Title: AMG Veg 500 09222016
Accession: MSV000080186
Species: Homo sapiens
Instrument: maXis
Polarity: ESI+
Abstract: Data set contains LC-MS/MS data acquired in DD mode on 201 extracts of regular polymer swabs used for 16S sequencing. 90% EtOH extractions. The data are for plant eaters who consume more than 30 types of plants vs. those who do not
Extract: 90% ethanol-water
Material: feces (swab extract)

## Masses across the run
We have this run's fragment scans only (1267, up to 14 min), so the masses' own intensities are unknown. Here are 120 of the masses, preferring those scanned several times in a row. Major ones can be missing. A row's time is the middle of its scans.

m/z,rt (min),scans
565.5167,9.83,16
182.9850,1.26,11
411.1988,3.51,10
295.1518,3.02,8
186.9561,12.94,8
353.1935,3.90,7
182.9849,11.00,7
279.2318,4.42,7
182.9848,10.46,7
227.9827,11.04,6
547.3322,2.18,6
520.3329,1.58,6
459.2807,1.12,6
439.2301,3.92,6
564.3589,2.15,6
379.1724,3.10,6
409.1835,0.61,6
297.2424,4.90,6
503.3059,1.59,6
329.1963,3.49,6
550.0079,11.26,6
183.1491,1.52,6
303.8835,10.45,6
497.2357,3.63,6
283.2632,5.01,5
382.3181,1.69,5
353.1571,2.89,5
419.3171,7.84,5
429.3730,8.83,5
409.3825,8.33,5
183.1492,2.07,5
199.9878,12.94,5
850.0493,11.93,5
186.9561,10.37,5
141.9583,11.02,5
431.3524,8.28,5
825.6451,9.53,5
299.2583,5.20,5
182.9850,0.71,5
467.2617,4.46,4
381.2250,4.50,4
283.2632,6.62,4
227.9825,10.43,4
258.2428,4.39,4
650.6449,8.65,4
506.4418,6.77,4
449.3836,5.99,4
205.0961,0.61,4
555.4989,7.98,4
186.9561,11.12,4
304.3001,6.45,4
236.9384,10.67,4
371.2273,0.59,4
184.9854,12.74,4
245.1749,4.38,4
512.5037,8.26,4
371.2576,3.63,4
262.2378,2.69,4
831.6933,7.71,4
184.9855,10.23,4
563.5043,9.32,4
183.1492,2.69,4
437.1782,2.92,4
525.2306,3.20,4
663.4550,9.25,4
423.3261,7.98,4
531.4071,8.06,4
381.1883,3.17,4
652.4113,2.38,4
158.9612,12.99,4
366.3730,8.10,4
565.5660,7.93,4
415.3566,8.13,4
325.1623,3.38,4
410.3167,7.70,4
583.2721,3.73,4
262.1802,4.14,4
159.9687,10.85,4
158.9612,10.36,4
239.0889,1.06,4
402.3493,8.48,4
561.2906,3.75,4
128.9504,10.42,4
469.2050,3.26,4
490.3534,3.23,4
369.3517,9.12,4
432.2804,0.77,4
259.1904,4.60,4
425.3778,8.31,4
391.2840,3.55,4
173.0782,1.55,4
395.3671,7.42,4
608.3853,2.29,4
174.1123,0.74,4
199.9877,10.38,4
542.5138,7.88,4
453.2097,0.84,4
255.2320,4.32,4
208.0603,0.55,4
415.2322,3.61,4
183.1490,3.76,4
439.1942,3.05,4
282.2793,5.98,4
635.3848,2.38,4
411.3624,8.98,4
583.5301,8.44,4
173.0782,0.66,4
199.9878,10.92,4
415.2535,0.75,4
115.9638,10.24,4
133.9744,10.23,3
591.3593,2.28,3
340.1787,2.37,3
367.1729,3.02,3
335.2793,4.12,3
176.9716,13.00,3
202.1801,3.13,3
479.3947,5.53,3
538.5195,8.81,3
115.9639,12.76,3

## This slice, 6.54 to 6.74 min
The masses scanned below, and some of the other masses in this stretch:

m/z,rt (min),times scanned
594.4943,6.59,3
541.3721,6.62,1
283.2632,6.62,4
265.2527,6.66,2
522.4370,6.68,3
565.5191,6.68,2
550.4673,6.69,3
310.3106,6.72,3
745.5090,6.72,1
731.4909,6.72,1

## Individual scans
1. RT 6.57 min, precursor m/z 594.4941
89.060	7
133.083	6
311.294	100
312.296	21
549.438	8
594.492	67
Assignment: Tentatively CCCCCCCCCCCCCCCCCC(=O)OCCOCCOCCOCCOCCOCCOCC or a related isomer (C32H64O8, [M+NH4]+).
Annotated peaks: 311.294 C20H39O2+ | 549.438 C30H61O8+ | 594.492 C32H68NO8+ (precursor)

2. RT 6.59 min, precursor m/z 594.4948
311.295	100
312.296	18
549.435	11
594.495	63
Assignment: Neutral losses: C2H7N to 549.435. Ranked ion formulas (unconfirmed): C32H68NO8+ 0.48. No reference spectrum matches.

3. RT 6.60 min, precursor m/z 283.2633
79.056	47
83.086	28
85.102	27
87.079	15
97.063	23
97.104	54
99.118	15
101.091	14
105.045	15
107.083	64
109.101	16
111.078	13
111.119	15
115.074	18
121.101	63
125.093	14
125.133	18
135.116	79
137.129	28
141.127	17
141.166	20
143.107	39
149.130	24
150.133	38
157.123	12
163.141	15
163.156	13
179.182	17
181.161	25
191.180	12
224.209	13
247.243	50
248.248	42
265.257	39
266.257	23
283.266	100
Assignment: By mass alone: 125.133 C9H17+, 109.101 C8H13+, 83.086 C6H11+. No formula scored well. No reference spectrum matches.

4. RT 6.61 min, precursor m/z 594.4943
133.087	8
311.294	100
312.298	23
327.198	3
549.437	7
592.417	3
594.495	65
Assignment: Ranked ion formulas (unconfirmed): C32H68NO8+ 0.21. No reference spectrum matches.

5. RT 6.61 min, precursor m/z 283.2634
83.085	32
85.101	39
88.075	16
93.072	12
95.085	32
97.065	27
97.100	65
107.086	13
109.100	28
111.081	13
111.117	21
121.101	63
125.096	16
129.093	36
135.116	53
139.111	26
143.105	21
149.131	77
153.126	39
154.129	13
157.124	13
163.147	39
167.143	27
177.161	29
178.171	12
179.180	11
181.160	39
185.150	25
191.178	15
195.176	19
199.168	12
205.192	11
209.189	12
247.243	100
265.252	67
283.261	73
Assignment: Neutral losses: H2O to 265.252, 2 H2O to 247.243. By mass alone: 167.143 C11H19O+, 125.096 C8H13O+, 111.117 C8H15+, 111.081 C7H11O+, 109.100 C8H13+, 97.100 C7H13+, 97.065 C6H9O+, 95.085 C7H11+, 85.101 C6H13+, 83.085 C6H11+. No formula scored well. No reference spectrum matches.

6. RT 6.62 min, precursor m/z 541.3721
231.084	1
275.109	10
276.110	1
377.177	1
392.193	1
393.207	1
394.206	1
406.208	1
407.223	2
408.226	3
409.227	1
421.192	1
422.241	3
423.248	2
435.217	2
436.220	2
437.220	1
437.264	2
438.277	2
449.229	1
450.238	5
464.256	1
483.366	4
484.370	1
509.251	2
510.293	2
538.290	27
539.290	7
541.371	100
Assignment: Tentative composition C28H54NaO8+. This scan alone may not settle the call.

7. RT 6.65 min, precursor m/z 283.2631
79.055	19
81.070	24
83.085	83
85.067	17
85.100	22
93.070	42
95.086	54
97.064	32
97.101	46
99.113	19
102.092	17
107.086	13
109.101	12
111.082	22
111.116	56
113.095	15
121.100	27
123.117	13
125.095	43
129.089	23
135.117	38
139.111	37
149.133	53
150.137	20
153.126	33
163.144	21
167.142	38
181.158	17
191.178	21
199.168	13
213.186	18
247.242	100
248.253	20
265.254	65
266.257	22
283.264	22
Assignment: Composition C18H35O2+; not identified further. This scan alone may not settle the call.
Annotated peaks: 79.055 C6H7+ | 81.070 C6H9+ | 83.085 C6H11+ | 93.070 C7H9+ | 95.086 C7H11+ | 97.064 C6H9O+ | 97.101 C7H13+ | 107.086 C8H11+ | 109.101 C8H13+ | 111.116 C8H15+ | 113.095 C7H13O+ | 123.117 C9H15+ | 135.117 C10H15+ | 139.111 C9H15O+ | 153.126 C10H17O+ | 167.142 C11H19O+ | 181.158 C12H21O+ | 199.168 C12H23O2+ | 247.242 C18H31+ | 283.264 C18H35O2+ (precursor)

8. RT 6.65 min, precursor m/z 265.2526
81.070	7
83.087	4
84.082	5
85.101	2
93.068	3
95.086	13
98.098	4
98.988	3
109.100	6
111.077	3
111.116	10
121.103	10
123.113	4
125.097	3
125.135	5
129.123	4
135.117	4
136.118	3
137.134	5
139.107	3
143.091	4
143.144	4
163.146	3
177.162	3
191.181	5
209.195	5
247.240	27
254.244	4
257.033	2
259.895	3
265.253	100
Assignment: By mass alone: 135.117 C10H15+, 111.116 C8H15+, 95.086 C7H11+, 85.101 C6H13+, 81.070 C6H9+. No formula scored well. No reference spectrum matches.

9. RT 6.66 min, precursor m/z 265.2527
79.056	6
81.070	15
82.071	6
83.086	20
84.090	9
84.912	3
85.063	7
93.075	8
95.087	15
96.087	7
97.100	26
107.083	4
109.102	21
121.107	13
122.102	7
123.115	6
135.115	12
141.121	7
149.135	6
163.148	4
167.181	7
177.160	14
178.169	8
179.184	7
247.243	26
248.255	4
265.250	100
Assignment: Neutral losses: H2O to 247.243. By mass alone: 163.148 C12H19+, 83.086 C6H11+, 81.070 C6H9+. No formula scored well. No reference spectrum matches.

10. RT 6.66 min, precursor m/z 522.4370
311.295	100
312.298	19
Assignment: Composition C28H60NO7+; not identified further. Much of the strong signal is not assigned to this ion.

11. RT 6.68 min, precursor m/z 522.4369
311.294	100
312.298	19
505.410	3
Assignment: Composition C28H60NO7+; not identified further. Much of the strong signal is not assigned to this ion.

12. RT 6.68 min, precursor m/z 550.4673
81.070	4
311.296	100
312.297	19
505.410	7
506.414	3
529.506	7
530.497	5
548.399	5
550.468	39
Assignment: Composition C30H64NO7+; not identified further. Much of the strong signal is not assigned to this ion.

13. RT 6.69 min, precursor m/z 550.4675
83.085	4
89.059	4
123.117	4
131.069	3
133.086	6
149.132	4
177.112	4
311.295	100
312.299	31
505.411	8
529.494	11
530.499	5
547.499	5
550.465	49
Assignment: Composition C30H64NO7+; not identified further. Much of the strong signal is not assigned to this ion.

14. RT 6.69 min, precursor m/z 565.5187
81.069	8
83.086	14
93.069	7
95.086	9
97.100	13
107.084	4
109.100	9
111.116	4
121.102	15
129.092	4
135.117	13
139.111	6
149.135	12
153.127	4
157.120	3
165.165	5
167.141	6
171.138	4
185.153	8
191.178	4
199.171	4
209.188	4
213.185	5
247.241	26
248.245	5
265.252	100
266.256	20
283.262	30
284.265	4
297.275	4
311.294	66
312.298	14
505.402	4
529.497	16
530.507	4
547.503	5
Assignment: Composition C36H69O4+; not identified further.
Annotated peaks: 81.069 C6H9+ | 83.086 C6H11+ | 93.069 C7H9+ | 95.086 C7H11+ | 97.100 C7H13+ | 107.084 C8H11+ | 109.100 C8H13+ | 111.116 C8H15+ | 121.102 C9H13+ | 135.117 C10H15+ | 139.111 C9H15O+ | 153.127 C10H17O+ | 165.165 C12H21+ | 171.138 C10H19O2+ | 185.153 C11H21O2+ | 213.185 C13H25O2+ | 247.241 C18H31+ | 265.252 C18H33O+ | 283.262 C18H35O2+ | 311.294 C20H39O2+ | 529.497 C36H65O2+

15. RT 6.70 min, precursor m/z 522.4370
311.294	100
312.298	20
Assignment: Composition C28H60NO7+; not identified further. Much of the strong signal is not assigned to this ion.

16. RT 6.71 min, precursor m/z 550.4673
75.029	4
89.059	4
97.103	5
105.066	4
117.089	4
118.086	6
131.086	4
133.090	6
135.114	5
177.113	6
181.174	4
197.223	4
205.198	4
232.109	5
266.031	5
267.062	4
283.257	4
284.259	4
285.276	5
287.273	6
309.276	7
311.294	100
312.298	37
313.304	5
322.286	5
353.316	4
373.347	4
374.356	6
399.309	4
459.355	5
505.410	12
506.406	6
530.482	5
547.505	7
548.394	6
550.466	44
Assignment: Composition C30H64NO7+; not identified further. This scan alone may not settle the call.

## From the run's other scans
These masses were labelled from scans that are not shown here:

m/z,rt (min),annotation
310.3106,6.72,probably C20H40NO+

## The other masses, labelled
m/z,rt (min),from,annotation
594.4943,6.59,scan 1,"tentatively CCCCCCCCCCCCCCCCCC(=O)OCCOCCOCCOCCOCCOCCOCC or an isomer, C32H64O8 [M+NH4]+, usually a lab contaminant"
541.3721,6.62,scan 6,"tentatively C28H54NaO8+, in a PEG-type series, so probably a contaminant"
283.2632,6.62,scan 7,probably C18H35O2+
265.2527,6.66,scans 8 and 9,unknown
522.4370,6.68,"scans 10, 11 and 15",probably C28H60NO7+ (the spectrum may be mixed)
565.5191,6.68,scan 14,C36H69O4+
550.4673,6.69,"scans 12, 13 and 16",probably C30H64NO7+ (the spectrum may be mixed)
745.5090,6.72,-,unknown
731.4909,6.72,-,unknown